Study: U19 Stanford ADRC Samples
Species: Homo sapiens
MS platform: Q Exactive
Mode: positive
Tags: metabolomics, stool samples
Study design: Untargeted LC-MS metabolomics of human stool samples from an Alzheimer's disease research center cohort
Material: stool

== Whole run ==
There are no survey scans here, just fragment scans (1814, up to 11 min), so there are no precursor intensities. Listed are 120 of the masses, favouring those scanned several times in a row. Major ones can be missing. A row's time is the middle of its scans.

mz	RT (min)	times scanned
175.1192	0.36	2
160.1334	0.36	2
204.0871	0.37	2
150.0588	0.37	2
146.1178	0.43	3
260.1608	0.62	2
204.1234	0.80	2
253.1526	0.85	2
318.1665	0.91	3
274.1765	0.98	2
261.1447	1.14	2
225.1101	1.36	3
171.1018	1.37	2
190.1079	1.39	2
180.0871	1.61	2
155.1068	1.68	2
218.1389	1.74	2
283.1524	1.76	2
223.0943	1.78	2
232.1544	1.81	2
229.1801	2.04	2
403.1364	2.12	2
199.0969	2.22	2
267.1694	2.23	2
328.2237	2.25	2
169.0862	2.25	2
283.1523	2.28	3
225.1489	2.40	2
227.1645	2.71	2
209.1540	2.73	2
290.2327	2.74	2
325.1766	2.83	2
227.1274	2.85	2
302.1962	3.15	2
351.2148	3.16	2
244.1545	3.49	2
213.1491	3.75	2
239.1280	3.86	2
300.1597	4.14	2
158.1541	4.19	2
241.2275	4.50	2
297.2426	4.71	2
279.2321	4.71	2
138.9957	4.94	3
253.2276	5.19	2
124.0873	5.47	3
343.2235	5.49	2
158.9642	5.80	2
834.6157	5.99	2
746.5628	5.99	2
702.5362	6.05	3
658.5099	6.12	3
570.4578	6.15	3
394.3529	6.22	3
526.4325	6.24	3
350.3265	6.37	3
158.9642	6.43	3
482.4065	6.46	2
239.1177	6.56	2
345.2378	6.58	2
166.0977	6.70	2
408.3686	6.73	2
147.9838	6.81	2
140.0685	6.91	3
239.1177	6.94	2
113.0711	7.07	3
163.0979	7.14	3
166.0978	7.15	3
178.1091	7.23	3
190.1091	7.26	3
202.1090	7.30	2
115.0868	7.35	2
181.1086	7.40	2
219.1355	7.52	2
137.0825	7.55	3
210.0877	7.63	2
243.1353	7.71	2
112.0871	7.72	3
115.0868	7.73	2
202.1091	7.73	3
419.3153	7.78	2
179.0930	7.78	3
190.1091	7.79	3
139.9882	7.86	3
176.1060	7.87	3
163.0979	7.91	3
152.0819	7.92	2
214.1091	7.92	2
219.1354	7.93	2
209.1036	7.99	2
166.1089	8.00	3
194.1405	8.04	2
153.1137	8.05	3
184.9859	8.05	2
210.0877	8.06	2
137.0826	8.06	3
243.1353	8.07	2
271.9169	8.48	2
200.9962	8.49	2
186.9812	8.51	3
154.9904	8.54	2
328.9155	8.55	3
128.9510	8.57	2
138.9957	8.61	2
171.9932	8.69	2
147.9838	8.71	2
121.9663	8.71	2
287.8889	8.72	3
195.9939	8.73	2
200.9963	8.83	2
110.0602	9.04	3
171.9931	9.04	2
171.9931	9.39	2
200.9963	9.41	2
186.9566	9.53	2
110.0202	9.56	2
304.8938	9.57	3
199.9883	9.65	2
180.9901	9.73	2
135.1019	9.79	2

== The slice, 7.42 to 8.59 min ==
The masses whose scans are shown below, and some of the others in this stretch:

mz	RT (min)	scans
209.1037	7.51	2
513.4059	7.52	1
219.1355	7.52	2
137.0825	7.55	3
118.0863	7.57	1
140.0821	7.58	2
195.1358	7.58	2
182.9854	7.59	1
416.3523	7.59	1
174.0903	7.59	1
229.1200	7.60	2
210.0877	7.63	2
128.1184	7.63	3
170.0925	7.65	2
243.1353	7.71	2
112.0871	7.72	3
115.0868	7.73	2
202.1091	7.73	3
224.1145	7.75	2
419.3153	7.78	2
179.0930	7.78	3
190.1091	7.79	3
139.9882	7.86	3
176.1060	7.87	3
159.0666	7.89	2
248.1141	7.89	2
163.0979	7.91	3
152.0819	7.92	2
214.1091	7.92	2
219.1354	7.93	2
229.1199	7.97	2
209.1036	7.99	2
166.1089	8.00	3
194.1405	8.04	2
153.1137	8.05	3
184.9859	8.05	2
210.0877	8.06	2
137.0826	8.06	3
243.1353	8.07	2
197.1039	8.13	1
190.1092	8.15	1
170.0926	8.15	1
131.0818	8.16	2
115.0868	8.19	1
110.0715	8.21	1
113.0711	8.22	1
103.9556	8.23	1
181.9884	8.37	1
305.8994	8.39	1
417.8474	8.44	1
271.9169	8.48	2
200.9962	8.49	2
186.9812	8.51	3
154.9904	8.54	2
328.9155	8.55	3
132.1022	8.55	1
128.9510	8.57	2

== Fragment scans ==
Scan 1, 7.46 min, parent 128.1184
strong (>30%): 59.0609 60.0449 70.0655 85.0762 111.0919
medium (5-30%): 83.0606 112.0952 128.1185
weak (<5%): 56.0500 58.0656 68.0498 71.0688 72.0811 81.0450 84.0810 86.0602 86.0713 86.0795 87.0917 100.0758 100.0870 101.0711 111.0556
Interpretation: Composition C6H14N3+; not identified further.
Peak formulas, by exact mass:
m/z 58.0656 C3H8N+ (C3H6N2 lost)
m/z 59.0609 C2H7N2+ (C4H7N lost)
m/z 70.0655 C4H8N+ (C2H6N2 lost)
m/z 83.0606 C4H7N2+ (C2H7N lost)
m/z 84.0810 C5H10N+ (CH4N2 lost)
m/z 85.0762 C4H9N2+ (C2H5N lost)
m/z 111.0919 C6H11N2+ (NH3 lost)
m/z 128.1185 precursor
Chance of each structure for C6H13N3 [M+H]+:
2-(2-methyl-4,5-dihydroimidazol-1-yl)ethanamine, CC1=NCCN1CCN 10%
none of these 90%

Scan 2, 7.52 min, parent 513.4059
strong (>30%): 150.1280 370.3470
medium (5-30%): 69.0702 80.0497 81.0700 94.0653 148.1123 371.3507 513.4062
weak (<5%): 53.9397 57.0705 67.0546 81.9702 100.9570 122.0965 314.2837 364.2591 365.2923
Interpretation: Ion formula probably C32H53N2O3+.
Peak formulas, by exact mass:
m/z 69.0702 C5H9+
m/z 80.0497 C5H6N+
m/z 81.0700 C6H9+
m/z 94.0653 C6H8N+
m/z 148.1123 C10H14N+
m/z 150.1280 C10H16N+
m/z 370.3470 C26H44N+ (C6H9NO3 lost)
m/z 513.4062 precursor

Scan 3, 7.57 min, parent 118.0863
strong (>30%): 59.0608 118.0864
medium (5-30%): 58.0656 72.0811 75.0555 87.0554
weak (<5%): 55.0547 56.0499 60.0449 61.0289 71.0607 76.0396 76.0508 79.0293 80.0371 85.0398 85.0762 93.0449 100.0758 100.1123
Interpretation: Composition C5H12NO2+; not identified further.

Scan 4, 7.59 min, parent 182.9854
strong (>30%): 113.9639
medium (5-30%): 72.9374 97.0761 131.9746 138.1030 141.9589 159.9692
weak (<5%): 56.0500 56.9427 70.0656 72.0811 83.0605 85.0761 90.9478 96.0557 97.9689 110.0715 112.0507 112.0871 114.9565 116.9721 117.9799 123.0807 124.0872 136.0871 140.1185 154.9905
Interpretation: Reads as inorganic or metal-containing ion.

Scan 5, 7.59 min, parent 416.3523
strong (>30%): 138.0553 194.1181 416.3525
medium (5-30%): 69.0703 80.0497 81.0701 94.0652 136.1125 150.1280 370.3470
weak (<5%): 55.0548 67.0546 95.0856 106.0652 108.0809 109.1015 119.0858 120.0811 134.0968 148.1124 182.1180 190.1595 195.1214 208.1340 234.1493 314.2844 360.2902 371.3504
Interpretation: Ion C27H46NO2+, likely [M+H]+ of C27H45NO2; structure open.
Peak formulas, by exact mass:
m/z 55.0548 C4H7+
m/z 67.0546 C5H7+
m/z 69.0703 C5H9+
m/z 80.0497 C5H6N+
m/z 81.0701 C6H9+
m/z 94.0652 C6H8N+
m/z 95.0856 C7H11+
m/z 106.0652 C7H8N+
m/z 120.0811 C8H10N+
m/z 134.0968 C9H12N+
m/z 136.1125 C9H14N+
m/z 138.0553 C7H8NO2+
m/z 148.1124 C10H14N+
m/z 150.1280 C10H16N+
m/z 182.1180 C10H16NO2+
m/z 194.1181 C11H16NO2+
m/z 208.1340 C12H18NO2+
m/z 234.1493 C14H20NO2+ (C13H26 lost)
m/z 314.2844 C22H36N+ (C5H10O2 lost)
m/z 370.3470 C26H44N+ (CH2O2 lost)
m/z 416.3525 precursor

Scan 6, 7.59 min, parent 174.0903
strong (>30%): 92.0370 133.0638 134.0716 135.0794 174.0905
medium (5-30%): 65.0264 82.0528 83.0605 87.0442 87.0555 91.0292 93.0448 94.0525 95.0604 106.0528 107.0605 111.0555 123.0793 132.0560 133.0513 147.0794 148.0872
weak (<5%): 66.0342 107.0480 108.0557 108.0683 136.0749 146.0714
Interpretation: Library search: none. No confident formula. Fragments with one fitting formula: 146.0714 C8H8N3+, 134.0716 C7H8N3+, 133.0513 C6H5N4+, 132.0560 C7H6N3+, 108.0557 C5H6N3+, 107.0605 C6H7N2+, 66.0342 C4H4N+.

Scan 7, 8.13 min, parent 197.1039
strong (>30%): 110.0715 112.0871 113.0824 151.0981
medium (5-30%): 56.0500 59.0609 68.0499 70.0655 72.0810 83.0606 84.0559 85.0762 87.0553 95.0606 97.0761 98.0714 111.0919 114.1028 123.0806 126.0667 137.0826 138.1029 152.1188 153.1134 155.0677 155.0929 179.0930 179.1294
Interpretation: Ion formula probably C8H13N4O2+.
Peak formulas, by exact mass:
m/z 56.0500 C3H6N+ (C5H7N3O2 lost)
m/z 59.0609 C2H7N2+ (C6H6N2O2 lost)
m/z 68.0499 C4H6N+ (C4H7N3O2 lost)
m/z 70.0655 C4H8N+ (C4H5N3O2 lost)
m/z 72.0810 C4H10N+ (C4H3N3O2 lost)
m/z 83.0606 C4H7N2+ (C4H6N2O2 lost)
m/z 84.0559 C3H6N3+ (C5H7NO2 lost)
m/z 85.0762 C4H9N2+ (C4H4N2O2 lost)
m/z 87.0553 C3H7N2O+ (C5H6N2O lost)
m/z 95.0606 C5H7N2+ (C3H6N2O2 lost)
m/z 97.0761 C5H9N2+ (C3H4N2O2 lost)
m/z 98.0714 C4H8N3+ (C4H5NO2 lost)
m/z 110.0715 C5H8N3+ (C3H5NO2 lost)
m/z 111.0919 C6H11N2+ (C2H2N2O2 lost)
m/z 112.0871 C5H10N3+ (C3H3NO2 lost)
m/z 113.0824 C4H9N4+ (C4H4O2 lost)
m/z 114.1028 C5H12N3+ (C3HNO2 lost)
m/z 126.0667 C5H8N3O+ (C3H5NO lost)
m/z 137.0826 C6H9N4+ (C2H4O2 lost)
m/z 138.1029 C7H12N3+ (CHNO2 lost)
m/z 151.0981 C7H11N4+ (CH2O2 lost)
m/z 153.1134 C7H13N4+ (CO2 lost)
m/z 155.0929 C6H11N4O+ (C2H2O lost)
m/z 179.0930 C8H11N4O+ (H2O lost)

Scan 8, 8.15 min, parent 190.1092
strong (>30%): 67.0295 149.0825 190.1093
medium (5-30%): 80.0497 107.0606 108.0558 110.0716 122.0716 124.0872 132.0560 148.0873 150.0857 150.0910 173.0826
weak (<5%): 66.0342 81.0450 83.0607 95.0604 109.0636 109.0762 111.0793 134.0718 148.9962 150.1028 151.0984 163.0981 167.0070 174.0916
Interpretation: Composition C9H12N5+; not identified further.
Peak formulas, by exact mass:
m/z 67.0295 C3H3N2+ (C6H9N3 lost)
m/z 80.0497 C5H6N+ (C4H6N4 lost)
m/z 107.0606 C6H7N2+ (C3H5N3 lost)
m/z 108.0558 C5H6N3+ (C4H6N2 lost)
m/z 109.0762 C6H9N2+ (C3H3N3 lost)
m/z 110.0716 C5H8N3+ (C4H4N2 lost)
m/z 122.0716 C6H8N3+ (C3H4N2 lost)
m/z 124.0872 C6H10N3+ (C3H2N2 lost)
m/z 132.0560 C7H6N3+ (C2H6N2 lost)
m/z 148.0873 C8H10N3+ (CH2N2 lost)
m/z 149.0825 C7H9N4+ (C2H3N lost)
m/z 151.0984 C7H11N4+ (C2HN lost)
m/z 163.0981 C8H11N4+ (HCN lost)
m/z 173.0826 C9H9N4+ (NH3 lost)
m/z 190.1093 precursor

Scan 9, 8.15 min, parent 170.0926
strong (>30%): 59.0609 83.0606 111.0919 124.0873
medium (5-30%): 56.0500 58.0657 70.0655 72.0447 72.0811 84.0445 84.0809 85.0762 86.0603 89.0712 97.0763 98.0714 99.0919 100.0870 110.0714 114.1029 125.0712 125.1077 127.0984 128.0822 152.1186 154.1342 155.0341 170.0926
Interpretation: Ion C7H12N3O2+, likely [M+H]+ of C7H11N3O2; structure open.
Peak formulas, by exact mass:
m/z 56.0500 C3H6N+ (C4H6N2O2 lost)
m/z 58.0657 C3H8N+ (C4H4N2O2 lost)
m/z 59.0609 C2H7N2+ (C5H5NO2 lost)
m/z 70.0655 C4H8N+ (C3H4N2O2 lost)
m/z 72.0447 C3H6NO+ (C4H6N2O lost)
m/z 72.0811 C4H10N+ (C3H2N2O2 lost)
m/z 83.0606 C4H7N2+ (C3H5NO2 lost)
m/z 84.0445 C4H6NO+ (C3H6N2O lost)
m/z 84.0809 C5H10N+ (C2H2N2O2 lost)
m/z 85.0762 C4H9N2+ (C3H3NO2 lost)
m/z 86.0603 C4H8NO+ (C3H4N2O lost)
m/z 89.0712 C3H9N2O+ (C4H3NO lost)
m/z 97.0763 C5H9N2+ (C2H3NO2 lost)
m/z 98.0714 C4H8N3+ (C3H4O2 lost)
m/z 99.0919 C5H11N2+ (C2HNO2 lost)
m/z 100.0870 C4H10N3+ (C3H2O2 lost)
m/z 110.0714 C5H8N3+ (C2H4O2 lost)
m/z 111.0919 C6H11N2+ (CHNO2 lost)
m/z 114.1029 C5H12N3+ (C2O2 lost)
m/z 124.0873 C6H10N3+ (CH2O2 lost)
m/z 125.0712 C6H9N2O+ (CH3NO lost)
m/z 128.0822 C5H10N3O+ (C2H2O lost)
m/z 170.0926 precursor
Chance of each structure:
1-Methyl-L-histidine, Cn1cnc(CC(N)C(=O)O)c1 as [M+H]+ 6%
3-methylhistidine, C[n+]1c[nH]cc1CC(N)C(=O)O as [M+H]+ 6%
2-(1H-imidazol-5-ylmethylamino)propanoic acid, CC(NCc1cnc[nH]1)C(=O)O as [M+H]+ 4%
none of these 84%

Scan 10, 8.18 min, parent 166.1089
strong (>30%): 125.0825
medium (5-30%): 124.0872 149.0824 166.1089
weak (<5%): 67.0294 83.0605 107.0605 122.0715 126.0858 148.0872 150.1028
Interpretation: Composition C7H12N5+; not identified further.
Peak formulas, by exact mass:
m/z 124.0872 C6H10N3+ (CH2N2 lost)
m/z 125.0825 C5H9N4+ (C2H3N lost)
m/z 149.0824 C7H9N4+ (NH3 lost)
m/z 166.1089 precursor

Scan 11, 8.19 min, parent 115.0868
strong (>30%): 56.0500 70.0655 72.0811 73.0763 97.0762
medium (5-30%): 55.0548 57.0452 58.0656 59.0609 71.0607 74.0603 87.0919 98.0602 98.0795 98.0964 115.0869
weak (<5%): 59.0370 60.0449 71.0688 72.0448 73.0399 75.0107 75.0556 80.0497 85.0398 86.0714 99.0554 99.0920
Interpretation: Ion C5H11N2O+, likely [M+H]+ of C5H10N2O; structure open.
Peak formulas, by exact mass:
m/z 55.0548 C4H7+ (CH4N2O lost)
m/z 56.0500 C3H6N+ (C2H5NO lost)
m/z 57.0452 C2H5N2+ (C3H6O lost)
m/z 58.0656 C3H8N+ (C2H3NO lost)
m/z 59.0609 C2H7N2+ (C3H4O lost)
m/z 60.0449 C2H6NO+ (C3H5N lost)
m/z 70.0655 C4H8N+ (CH3NO lost)
m/z 71.0607 C3H7N2+ (C2H4O lost)
m/z 72.0448 C3H6NO+ (C2H5N lost)
m/z 72.0811 C4H10N+ (HNCO lost)
m/z 73.0399 C2H5N2O+ (C3H6 lost)
m/z 73.0763 C3H9N2+ (C2H2O lost)
m/z 74.0603 C3H8NO+ (C2H3N lost)
m/z 75.0556 C2H7N2O+ (C3H4 lost)
m/z 87.0919 C4H11N2+ (CO lost)
m/z 97.0762 C5H9N2+ (H2O lost)
m/z 98.0602 C5H8NO+ (NH3 lost)
m/z 99.0554 C4H7N2O+ (CH4 lost)
m/z 115.0869 precursor

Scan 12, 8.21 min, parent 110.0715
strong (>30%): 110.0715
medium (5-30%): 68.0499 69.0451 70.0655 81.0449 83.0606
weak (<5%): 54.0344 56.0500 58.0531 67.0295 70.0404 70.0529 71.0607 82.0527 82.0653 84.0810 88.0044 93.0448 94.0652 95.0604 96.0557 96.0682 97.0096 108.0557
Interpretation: Composition C5H8N3+; not identified further.
Peak formulas, by exact mass:
m/z 54.0344 C3H4N+ (C2H4N2 lost)
m/z 56.0500 C3H6N+ (C2H2N2 lost)
m/z 68.0499 C4H6N+ (CH2N2 lost)
m/z 69.0451 C3H5N2+ (C2H3N lost)
m/z 70.0655 C4H8N+ (CN2 lost)
m/z 81.0449 C4H5N2+ (CH3N lost)
m/z 83.0606 C4H7N2+ (HCN lost)
m/z 93.0448 C5H5N2+ (NH3 lost)
m/z 96.0557 C4H6N3+ (CH2 lost)
m/z 110.0715 precursor

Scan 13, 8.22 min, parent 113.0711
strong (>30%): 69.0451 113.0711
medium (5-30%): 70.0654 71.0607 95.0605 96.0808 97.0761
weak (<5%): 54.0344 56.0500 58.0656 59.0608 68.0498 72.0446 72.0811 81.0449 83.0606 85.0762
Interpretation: Ion C5H9N2O+, likely [M+H]+ of C5H8N2O; structure open.
Peak formulas, by exact mass:
m/z 56.0500 C3H6N+ (C2H3NO lost)
m/z 58.0656 C3H8N+ (C2HNO lost)
m/z 68.0498 C4H6N+ (CH3NO lost)
m/z 69.0451 C3H5N2+ (C2H4O lost)
m/z 70.0654 C4H8N+ (HNCO lost)
m/z 71.0607 C3H7N2+ (C2H2O lost)
m/z 83.0606 C4H7N2+ (CH2O lost)
m/z 85.0762 C4H9N2+ (CO lost)
m/z 95.0605 C5H7N2+ (H2O lost)
m/z 113.0711 precursor
Chance of each structure for C5H8N2O [M+H]+:
OCCn1ccnc1 15%
none of these 85%

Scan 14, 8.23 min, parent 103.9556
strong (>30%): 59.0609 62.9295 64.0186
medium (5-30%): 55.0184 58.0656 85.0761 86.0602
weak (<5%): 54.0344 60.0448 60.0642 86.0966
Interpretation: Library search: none. No confident formula.

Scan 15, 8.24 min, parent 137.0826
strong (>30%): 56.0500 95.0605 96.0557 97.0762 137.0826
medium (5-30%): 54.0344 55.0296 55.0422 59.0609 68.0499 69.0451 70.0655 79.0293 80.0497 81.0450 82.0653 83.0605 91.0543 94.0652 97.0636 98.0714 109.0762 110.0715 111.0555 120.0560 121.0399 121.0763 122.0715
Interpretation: Composition C6H9N4+; not identified further.
Peak formulas, by exact mass:
m/z 54.0344 C3H4N+ (C3H5N3 lost)
m/z 55.0296 C2H3N2+ (C4H6N2 lost)
m/z 56.0500 C3H6N+ (C3H3N3 lost)
m/z 59.0609 C2H7N2+ (C4H2N2 lost)
m/z 68.0499 C4H6N+ (C2H3N3 lost)
m/z 69.0451 C3H5N2+ (C3H4N2 lost)
m/z 70.0655 C4H8N+ (C2HN3 lost)
m/z 79.0293 C4H3N2+ (C2H6N2 lost)
m/z 80.0497 C5H6N+ (CH3N3 lost)
m/z 81.0450 C4H5N2+ (C2H4N2 lost)
m/z 82.0653 C5H8N+ (CHN3 lost)
m/z 83.0605 C4H7N2+ (C2H2N2 lost)
m/z 95.0605 C5H7N2+ (CH2N2 lost)
m/z 96.0557 C4H6N3+ (C2H3N lost)
m/z 97.0762 C5H9N2+ (CN2 lost)
m/z 98.0714 C4H8N3+ (C2HN lost)
m/z 110.0715 C5H8N3+ (HCN lost)
m/z 120.0560 C6H6N3+ (NH3 lost)
m/z 137.0826 precursor

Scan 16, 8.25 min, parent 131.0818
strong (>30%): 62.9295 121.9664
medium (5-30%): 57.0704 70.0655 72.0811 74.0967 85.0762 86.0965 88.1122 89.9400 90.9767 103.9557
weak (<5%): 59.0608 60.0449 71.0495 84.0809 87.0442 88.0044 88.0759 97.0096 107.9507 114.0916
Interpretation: Ion formula probably C5H11N2O2+. Some main peaks are unassigned, so the spectrum may be mixed.

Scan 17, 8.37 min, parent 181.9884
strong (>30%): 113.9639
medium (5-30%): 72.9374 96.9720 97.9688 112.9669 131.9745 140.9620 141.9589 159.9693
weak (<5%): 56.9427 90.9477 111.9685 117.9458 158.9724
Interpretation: Reads as inorganic or metal-containing ion.

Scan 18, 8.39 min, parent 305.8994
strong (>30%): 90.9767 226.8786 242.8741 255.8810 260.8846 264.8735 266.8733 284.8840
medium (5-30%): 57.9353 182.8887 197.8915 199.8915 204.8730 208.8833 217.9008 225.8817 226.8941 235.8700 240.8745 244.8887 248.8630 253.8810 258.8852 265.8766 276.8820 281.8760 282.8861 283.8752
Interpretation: Reads as inorganic or metal-containing ion.

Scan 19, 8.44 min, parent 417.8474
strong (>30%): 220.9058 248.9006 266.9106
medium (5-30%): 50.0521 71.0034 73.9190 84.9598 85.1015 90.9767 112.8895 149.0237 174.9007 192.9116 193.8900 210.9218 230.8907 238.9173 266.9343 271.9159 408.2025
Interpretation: Reads as inorganic or metal-containing ion.

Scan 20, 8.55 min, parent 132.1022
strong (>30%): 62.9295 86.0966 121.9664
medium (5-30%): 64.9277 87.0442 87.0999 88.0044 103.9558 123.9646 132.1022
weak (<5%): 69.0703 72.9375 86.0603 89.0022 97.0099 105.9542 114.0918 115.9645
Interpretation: Ion C6H14NO2+, likely [M+H]+ of C6H13NO2; structure open. Class: Carboxylic acids and derivatives.
Peak formulas, by exact mass:
m/z 69.0703 C5H9+ (CH5NO2 lost)
m/z 86.0966 C5H12N+ (CH2O2 lost)
m/z 87.0442 C4H7O2+ (C2H7N lost)
m/z 114.0918 C6H12NO+ (H2O lost)
m/z 132.1022 precursor
Chance of each structure for C6H13NO2 [M+H]+:
Leucine, CC(C)CC(N)C(=O)O 20%
Isoleucine, CCC(C)C(N)C(=O)O 13%
none of these 67%

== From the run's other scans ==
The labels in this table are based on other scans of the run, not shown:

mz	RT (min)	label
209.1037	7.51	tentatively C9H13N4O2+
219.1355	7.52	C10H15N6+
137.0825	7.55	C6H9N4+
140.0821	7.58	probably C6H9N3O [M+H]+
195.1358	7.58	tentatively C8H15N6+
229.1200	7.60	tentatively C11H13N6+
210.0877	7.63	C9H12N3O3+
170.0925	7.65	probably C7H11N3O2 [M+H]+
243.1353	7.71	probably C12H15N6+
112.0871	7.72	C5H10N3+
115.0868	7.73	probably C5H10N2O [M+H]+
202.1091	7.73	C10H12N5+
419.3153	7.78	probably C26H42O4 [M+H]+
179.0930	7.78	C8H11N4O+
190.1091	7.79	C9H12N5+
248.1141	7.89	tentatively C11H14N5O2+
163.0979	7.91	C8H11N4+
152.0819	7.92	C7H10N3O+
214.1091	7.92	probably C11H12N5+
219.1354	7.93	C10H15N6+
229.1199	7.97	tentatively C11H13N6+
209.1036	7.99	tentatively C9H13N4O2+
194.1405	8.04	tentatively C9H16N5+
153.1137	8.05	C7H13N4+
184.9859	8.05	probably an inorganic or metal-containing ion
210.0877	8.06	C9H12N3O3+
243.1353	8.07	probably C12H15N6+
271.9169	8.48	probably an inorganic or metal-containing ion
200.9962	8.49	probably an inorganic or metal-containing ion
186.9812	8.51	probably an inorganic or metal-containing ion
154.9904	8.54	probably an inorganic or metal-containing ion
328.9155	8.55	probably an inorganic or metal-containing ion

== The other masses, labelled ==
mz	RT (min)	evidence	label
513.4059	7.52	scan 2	tentatively C32H53N2O3+
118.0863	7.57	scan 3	probably C5H12NO2+
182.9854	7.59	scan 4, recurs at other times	probably an inorganic or metal-containing ion (perhaps background, or a peak's tail)
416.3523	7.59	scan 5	probably C27H45NO2 [M+H]+
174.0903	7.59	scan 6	unlabelled
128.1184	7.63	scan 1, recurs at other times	C6H14N3+ (perhaps background, or a peak's tail)
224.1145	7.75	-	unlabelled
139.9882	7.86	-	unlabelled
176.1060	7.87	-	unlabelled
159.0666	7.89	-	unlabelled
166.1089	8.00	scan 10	C7H12N5+
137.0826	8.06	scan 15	C6H9N4+
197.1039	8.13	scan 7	tentatively C8H13N4O2+
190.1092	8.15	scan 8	C9H12N5+
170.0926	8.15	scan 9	probably C7H11N3O2 [M+H]+
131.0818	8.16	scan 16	tentatively C5H11N2O2+ (the spectrum may be mixed)
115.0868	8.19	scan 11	probably C5H10N2O [M+H]+
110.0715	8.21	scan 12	C5H8N3+
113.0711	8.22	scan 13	probably C5H8N2O [M+H]+
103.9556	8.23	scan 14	unlabelled
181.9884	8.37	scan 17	probably an inorganic or metal-containing ion
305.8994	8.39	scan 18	probably an inorganic or metal-containing ion
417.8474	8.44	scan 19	probably an inorganic or metal-containing ion
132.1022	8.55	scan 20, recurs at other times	probably C6H13NO2 [M+H]+ (perhaps background, or a peak's tail)
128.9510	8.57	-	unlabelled